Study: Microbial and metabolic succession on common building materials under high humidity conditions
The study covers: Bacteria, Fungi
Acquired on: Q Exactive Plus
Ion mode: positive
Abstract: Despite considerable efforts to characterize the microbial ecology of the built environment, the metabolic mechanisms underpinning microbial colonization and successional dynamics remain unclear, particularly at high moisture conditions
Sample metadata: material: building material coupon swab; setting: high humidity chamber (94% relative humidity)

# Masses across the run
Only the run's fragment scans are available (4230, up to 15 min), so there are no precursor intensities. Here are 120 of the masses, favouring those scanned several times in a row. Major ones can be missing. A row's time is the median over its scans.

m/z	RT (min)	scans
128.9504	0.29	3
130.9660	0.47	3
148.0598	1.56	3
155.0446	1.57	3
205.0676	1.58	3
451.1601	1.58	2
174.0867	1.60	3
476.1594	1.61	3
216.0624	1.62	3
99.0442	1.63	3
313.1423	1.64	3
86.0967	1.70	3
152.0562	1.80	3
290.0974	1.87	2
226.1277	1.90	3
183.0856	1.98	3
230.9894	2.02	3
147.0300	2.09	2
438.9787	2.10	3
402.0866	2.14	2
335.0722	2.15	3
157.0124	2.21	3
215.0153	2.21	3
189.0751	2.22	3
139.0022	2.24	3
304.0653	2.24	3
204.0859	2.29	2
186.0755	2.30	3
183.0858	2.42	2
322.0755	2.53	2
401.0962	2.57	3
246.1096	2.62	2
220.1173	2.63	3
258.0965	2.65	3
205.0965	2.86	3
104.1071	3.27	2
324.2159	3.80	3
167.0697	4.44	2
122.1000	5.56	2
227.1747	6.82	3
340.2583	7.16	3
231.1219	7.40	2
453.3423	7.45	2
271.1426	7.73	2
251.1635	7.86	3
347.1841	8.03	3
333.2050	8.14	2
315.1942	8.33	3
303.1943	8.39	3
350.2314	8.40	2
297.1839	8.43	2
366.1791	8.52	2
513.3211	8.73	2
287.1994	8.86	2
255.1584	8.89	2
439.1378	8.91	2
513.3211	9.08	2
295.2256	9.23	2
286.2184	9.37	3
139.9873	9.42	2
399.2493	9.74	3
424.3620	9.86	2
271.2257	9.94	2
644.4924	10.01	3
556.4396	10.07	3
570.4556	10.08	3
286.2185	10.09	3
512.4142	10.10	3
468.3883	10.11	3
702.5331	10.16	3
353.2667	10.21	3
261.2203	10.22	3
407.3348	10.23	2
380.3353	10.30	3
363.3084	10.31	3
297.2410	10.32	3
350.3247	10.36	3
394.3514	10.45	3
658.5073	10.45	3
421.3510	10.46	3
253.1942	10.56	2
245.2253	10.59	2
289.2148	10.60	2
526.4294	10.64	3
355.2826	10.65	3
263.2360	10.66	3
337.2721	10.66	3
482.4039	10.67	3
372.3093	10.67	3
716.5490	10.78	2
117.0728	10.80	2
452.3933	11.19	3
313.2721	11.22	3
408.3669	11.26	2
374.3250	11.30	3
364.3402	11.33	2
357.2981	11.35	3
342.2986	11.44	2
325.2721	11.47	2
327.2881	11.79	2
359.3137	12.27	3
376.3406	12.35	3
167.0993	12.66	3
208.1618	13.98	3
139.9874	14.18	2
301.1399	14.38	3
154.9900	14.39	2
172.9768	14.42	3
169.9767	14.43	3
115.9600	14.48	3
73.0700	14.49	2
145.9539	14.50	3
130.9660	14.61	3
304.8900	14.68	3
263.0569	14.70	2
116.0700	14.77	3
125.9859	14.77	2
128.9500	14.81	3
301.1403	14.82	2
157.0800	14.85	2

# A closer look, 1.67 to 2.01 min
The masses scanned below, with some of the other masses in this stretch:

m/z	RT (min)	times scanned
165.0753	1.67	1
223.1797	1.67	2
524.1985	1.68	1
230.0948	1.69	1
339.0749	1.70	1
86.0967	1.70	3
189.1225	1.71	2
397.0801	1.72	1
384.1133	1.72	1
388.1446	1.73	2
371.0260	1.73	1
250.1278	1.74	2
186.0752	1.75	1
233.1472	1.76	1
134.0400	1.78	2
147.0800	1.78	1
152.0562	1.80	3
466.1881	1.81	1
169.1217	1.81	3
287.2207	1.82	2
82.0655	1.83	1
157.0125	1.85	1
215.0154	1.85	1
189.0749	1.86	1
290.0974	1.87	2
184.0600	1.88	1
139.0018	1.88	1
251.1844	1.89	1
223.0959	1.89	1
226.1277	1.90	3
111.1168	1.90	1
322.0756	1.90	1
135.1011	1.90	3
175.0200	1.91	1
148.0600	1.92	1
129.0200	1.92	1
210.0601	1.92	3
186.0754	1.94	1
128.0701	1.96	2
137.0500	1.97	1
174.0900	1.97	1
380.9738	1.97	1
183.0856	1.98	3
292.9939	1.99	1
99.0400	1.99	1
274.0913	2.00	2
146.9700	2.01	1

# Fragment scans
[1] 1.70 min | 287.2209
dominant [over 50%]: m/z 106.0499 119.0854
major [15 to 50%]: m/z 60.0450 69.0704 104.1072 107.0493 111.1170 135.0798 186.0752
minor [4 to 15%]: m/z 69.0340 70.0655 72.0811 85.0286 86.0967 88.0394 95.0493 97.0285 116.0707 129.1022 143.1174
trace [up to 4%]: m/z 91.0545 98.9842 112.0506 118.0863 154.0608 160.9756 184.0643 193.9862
Small ions: 111.1170 C8H15+, 86.0967 C5H12N+, 85.0286 C4H5O2+, 72.0811 C4H10N+, 70.0655 C4H8N+, 69.0704 C5H9+, 60.0450 C2H6NO+. No confident formula. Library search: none.

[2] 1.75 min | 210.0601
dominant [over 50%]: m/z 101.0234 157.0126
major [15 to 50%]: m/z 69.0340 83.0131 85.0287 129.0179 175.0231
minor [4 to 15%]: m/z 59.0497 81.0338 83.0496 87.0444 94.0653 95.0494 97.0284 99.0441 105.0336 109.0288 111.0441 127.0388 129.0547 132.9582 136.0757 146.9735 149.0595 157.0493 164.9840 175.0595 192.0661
C6H12NO7+; most likely C6H8O7 as [M+NH4]+. No structure assigned.
Assigned peaks:
  59.0497 = C3H7O+
  69.0340 = C4H5O+
  81.0338 = C5H5O+
  83.0131 = C4H3O2+
  83.0496 = C5H7O+
  85.0287 = C4H5O2+
  87.0444 = C4H7O2+
  97.0284 = C5H5O2+
  99.0441 = C5H7O2+
  101.0234 = C4H5O3+
  129.0179 = C5H5O4+
  157.0126 = C6H5O5+
  175.0231 = C6H7O6+
Candidates for C6H8O7 [M+NH4]+, with the chance of each:
  11% Isocitric acid, O=C(O)CC(C(=O)O)C(O)C(=O)O
  5% galactaro-1,5-lactone, O=C1OC(C(=O)O)C(O)C(O)C1O
  5% Glucaro-1,4-lactone, O=C1OC(C(O)C(=O)O)C(O)C1O
  5% 5-dehydro-4-deoxy-glucaric acid, O=C(O)C(=O)CC(O)C(O)C(=O)O
  74% none of these

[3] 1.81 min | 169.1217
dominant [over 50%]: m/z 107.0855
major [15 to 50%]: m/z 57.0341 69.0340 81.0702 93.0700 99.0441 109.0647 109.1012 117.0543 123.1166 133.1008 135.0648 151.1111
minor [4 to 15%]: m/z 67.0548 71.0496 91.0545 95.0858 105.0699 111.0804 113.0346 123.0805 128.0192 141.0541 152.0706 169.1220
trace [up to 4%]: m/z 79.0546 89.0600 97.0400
Ion formula C10H17O2+; adduct and structure open.
Assigned peaks:
  57.0341 = C3H5O+
  67.0548 = C5H7+
  69.0340 = C4H5O+
  71.0496 = C4H7O+
  81.0702 = C6H9+
  91.0545 = C7H7+
  93.0700 = C7H9+
  95.0858 = C7H11+
  99.0441 = C5H7O2+
  105.0699 = C8H9+
  107.0855 = C8H11+
  109.0647 = C7H9O+
  109.1012 = C8H13+
  111.0804 = C7H11O+
  123.0805 = C8H11O+
  123.1166 = C9H15+
  133.1008 = C10H13+
  151.1111 = C10H15O+
  169.1220 = precursor

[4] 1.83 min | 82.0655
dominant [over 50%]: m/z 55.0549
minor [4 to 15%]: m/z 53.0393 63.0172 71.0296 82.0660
Ion formula probably C5H8N+.
Assigned peaks:
  53.0393 = C4H5+
  55.0549 = C4H7+
  82.0660 = precursor

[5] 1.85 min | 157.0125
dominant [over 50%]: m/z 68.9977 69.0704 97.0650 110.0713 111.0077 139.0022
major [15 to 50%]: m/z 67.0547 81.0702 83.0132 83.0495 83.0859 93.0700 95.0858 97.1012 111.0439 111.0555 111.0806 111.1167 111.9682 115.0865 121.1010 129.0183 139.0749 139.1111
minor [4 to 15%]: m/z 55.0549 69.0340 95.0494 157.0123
Ion formula C6H5O5+; adduct and structure open. Some main peaks are unassigned, so the spectrum may be mixed.

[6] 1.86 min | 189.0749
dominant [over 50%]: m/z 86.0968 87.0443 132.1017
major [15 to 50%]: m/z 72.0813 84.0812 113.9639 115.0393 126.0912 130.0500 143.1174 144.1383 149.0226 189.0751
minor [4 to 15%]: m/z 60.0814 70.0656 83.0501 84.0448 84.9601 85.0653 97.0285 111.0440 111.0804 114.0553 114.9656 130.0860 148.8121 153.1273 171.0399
Small ions: 130.0500 C5H8NO3+, 126.0912 C7H12NO+, 115.0393 C5H7O3+, 114.0553 C5H8NO2+, 111.0804 C7H11O+, 111.0440 C6H7O2+, 97.0285 C5H5O2+, 87.0443 C4H7O2+, 85.0653 C5H9O+, 84.0812 C5H10N+, 84.0448 C4H6NO+, 70.0656 C4H8N+. Commonly read as 84.0812 (lysine or pipecolate immonium), though other structures fit. No confident formula. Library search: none.

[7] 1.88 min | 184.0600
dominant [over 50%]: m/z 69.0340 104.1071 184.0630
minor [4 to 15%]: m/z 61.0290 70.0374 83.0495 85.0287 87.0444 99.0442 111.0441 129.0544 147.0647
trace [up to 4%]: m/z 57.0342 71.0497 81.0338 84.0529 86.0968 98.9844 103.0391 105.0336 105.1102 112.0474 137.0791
Small ions: 129.0544 C6H9O3+, 111.0441 C6H7O2+, 99.0442 C5H7O2+, 87.0444 C4H7O2+, 85.0287 C4H5O2+, 83.0495 C5H7O+, 69.0340 C4H5O+, 61.0290 C2H5O2+. No confident formula. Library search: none.

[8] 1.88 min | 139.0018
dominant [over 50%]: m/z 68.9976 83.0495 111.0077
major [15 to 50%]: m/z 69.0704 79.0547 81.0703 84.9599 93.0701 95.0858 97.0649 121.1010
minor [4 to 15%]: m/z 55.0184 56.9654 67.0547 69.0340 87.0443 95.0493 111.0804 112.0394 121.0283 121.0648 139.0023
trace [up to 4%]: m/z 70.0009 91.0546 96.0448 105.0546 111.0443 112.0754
Ion formula C6H3O4+; adduct and structure open. This ion alone may not settle the call. Some main peaks are unassigned, so the spectrum may be mixed.

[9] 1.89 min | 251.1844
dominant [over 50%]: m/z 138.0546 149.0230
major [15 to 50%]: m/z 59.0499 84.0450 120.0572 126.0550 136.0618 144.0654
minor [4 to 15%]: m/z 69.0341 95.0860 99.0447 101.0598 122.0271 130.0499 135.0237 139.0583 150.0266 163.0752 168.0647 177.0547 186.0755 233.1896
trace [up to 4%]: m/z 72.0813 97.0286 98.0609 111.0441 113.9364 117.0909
Small ions: 84.0450 C4H6NO+. Commonly read as 84.0450 (glutamate or glutamine fragment), though other structures fit. No confident formula. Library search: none.

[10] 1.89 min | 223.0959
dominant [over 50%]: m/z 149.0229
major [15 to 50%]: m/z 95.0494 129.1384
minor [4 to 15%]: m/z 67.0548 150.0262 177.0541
Likely Diethyl phthalate, CCOC(=O)c1ccccc1C(=O)OCC (C12H14O4, [M+H]+). Likely class: Benzene and substituted derivatives.
Assigned peaks:
  67.0548 = C5H7+
  95.0494 = C6H7O+
  149.0229 = C8H5O3+
  177.0541 = C10H9O3+
Candidates for C12H14O4 [M+H]+, with the chance of each:
  77% Diethyl phthalate, CCOC(=O)c1ccccc1C(=O)OCC
  23% none of these

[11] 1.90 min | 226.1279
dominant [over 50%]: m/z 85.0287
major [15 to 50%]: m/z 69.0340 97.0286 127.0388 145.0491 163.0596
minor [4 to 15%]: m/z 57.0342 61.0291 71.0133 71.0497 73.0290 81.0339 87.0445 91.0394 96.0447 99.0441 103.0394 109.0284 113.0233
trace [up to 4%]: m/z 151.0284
Tentatively Eleutheroside C, CCOC1OC(CO)C(O)C(O)C1O or a related isomer (C8H16O6, [M+NH4]+). Likely class: Organooxygen compounds.
Assigned peaks:
  57.0342 = C3H5O+
  61.0291 = C2H5O2+
  69.0340 = C4H5O+
  71.0133 = C3H3O2+
  71.0497 = C4H7O+
  73.0290 = C3H5O2+
  81.0339 = C5H5O+
  85.0287 = C4H5O2+
  87.0445 = C4H7O2+
  91.0394 = C3H7O3+
  97.0286 = C5H5O2+
  99.0441 = C5H7O2+
  103.0394 = C4H7O3+
  109.0284 = C6H5O2+
  113.0233 = C5H5O3+
  127.0388 = C6H7O3+
  145.0491 = C6H9O4+
  163.0596 = C6H11O5+

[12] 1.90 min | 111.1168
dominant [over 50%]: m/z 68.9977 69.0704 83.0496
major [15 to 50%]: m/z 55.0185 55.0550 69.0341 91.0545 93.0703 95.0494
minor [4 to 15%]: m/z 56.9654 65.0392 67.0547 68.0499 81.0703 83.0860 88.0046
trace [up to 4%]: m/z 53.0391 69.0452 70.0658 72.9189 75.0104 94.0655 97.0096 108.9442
Ion formula probably C8H15+.

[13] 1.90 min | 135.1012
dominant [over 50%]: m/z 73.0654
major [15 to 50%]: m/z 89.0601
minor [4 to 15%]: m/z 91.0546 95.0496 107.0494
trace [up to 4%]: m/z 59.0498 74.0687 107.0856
Likely 2-(2-Ethoxyethoxy)ethanol, CCOCCOCCO (C6H14O3, [M+H]+). Likely class: Organooxygen compounds.
Assigned peaks:
  73.0654 = C4H9O+
  89.0601 = C4H9O2+
Candidates for C6H14O3 [M+H]+, with the chance of each:
  80% 2-(2-Ethoxyethoxy)ethanol, CCOCCOCCO
  20% none of these

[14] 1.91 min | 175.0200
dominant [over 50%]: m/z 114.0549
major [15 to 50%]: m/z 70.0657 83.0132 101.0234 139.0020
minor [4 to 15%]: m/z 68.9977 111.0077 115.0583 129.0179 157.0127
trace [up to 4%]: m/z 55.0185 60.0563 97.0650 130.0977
No confident formula. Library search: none.

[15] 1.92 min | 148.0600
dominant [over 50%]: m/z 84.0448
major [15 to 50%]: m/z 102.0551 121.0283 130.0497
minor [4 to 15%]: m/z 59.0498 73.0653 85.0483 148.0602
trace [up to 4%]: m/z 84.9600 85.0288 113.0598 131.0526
glutamic acid, C5H9NO4, [M+H]+, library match (level 2). SMILES NC(CCC(=O)O)C(=O)O. Class: Carboxylic acids and derivatives.
Assigned peaks:
  84.0448 = C4H6NO+
  85.0288 = C4H5O2+
  102.0551 = C4H8NO2+
  130.0497 = C5H8NO3+
  148.0602 = precursor

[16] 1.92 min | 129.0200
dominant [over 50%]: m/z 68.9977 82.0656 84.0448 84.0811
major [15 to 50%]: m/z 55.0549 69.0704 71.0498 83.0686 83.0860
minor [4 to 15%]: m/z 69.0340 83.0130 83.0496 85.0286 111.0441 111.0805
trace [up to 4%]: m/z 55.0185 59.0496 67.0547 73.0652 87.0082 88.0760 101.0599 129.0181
Small ions: 85.0286 C4H5O2+, 83.0130 C4H3O2+, 69.0340 C4H5O+. No confident formula. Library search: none.

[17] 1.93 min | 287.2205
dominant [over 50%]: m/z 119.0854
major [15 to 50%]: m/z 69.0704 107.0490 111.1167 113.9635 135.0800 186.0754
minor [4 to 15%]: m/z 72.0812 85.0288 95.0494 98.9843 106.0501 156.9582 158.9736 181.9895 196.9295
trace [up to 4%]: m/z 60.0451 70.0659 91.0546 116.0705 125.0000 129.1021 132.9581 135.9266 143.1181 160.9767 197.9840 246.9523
Likely 2,2,4-Trimethyl-1,3-pentadienol diisobutyrate, CC(C)C(=O)OCC(C)(C)C(OC(=O)C(C)C)C(C)C (C16H30O4, [M+H]+).
Assigned peaks:
  69.0704 = C5H9+
  85.0288 = C4H5O2+
  95.0494 = C6H7O+
  107.0490 = C7H7O+
  111.1167 = C8H15+
  119.0854 = C9H11+
  135.0800 = C9H11O+
Candidates for C16H30O4 [M+H]+, with the chance of each:
  77% 2,2,4-Trimethyl-1,3-pentadienol diisobutyrate, CC(C)C(=O)OCC(C)(C)C(OC(=O)C(C)C)C(C)C
  23% none of these

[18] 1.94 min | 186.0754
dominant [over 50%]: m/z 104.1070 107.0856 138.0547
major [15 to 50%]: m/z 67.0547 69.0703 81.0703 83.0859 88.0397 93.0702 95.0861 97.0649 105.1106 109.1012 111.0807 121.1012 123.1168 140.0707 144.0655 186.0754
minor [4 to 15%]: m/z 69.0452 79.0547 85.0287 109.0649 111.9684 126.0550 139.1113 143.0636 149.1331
Ion formula C8H12NO4+; adduct and structure open. A better scan would help confirm this.
Assigned peaks:
  67.0547 = C5H7+
  69.0703 = C5H9+
  79.0547 = C6H7+
  81.0703 = C6H9+
  83.0859 = C6H11+
  85.0287 = C4H5O2+
  88.0397 = C3H6NO2+
  93.0702 = C7H9+
  95.0861 = C7H11+
  97.0649 = C6H9O+
  109.0649 = C7H9O+
  111.0807 = C7H11O+
  126.0550 = C6H8NO2+
  138.0547 = C7H8NO2+
  140.0707 = C7H10NO2+
  144.0655 = C6H10NO3+
  186.0754 = precursor

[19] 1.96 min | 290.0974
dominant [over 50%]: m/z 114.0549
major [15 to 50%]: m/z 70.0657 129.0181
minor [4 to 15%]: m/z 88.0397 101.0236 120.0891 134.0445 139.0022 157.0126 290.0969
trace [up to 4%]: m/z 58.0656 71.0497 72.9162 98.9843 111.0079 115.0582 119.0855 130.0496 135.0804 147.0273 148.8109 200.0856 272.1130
Formula candidates: C10H16N3O7+ 0.85. Top candidate: [M+H]+ of C10H15N3O7. Assuming C10H16N3O7+: fragments: 157.0126 C6H5O5+, 134.0445 C4H8NO4+, 129.0181 C5H5O4+, 114.0549 C5H8NO2+, 101.0236 C4H5O3+, 88.0397 C3H6NO2+, 70.0657 C4H8N+. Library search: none.

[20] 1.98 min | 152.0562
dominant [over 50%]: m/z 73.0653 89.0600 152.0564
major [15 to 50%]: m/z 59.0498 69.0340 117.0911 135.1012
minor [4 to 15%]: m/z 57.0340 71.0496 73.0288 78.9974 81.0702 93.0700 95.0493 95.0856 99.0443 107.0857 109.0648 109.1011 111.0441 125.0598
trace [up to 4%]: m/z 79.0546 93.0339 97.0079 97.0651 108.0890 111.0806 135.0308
Ion formula probably C5H6N5O+. Some main peaks are unassigned, so the spectrum may be mixed.

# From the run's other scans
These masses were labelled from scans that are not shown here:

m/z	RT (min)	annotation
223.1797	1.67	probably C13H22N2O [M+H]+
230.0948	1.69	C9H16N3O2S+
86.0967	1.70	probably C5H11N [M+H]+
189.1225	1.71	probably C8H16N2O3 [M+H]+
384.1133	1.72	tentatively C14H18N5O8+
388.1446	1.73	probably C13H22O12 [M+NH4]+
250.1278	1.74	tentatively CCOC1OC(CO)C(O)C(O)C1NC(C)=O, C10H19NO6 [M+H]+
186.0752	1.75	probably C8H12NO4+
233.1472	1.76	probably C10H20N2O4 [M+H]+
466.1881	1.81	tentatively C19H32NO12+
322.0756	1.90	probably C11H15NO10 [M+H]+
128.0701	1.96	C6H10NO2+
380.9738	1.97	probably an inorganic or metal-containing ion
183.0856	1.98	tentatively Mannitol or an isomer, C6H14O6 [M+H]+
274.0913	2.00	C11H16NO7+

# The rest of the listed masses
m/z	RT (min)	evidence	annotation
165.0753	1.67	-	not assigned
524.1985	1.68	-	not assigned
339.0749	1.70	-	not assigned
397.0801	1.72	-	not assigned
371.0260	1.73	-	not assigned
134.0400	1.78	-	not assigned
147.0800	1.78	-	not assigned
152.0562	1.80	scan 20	tentatively C5H6N5O+ (the spectrum may be mixed)
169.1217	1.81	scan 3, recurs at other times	C10H17O2+ (perhaps background, or a peak's tail)
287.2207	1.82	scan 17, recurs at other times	likely 2,2,4-Trimethyl-1,3-pentadienol diisobutyrate, C16H30O4 [M+H]+, usually a lab contaminant (perhaps background, or a peak's tail)
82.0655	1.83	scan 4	tentatively C5H8N+
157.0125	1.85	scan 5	probably C6H5O5+ (the spectrum may be mixed)
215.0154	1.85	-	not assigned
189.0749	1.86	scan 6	not assigned
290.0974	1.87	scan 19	not assigned
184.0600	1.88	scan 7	not assigned
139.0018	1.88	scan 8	probably C6H3O4+ (the spectrum may be mixed)
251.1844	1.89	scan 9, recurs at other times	not assigned (perhaps background, or a peak's tail)
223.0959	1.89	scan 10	likely Diethyl phthalate, C12H14O4 [M+H]+, usually a lab contaminant
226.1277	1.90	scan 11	tentatively Eleutheroside C or an isomer, C8H16O6 [M+NH4]+
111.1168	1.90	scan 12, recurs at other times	tentatively C8H15+ (perhaps background, or a peak's tail)
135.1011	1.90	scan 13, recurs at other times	likely 2-(2-Ethoxyethoxy)ethanol, C6H14O3 [M+H]+, usually a lab contaminant (perhaps background, or a peak's tail)
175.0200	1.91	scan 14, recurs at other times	not assigned (perhaps background, or a peak's tail)
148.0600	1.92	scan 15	putatively glutamic acid, C5H9NO4 [M+H]+
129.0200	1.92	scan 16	not assigned
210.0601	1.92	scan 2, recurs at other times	probably C6H8O7 [M+NH4]+ (perhaps background, or a peak's tail)
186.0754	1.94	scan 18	probably C8H12NO4+
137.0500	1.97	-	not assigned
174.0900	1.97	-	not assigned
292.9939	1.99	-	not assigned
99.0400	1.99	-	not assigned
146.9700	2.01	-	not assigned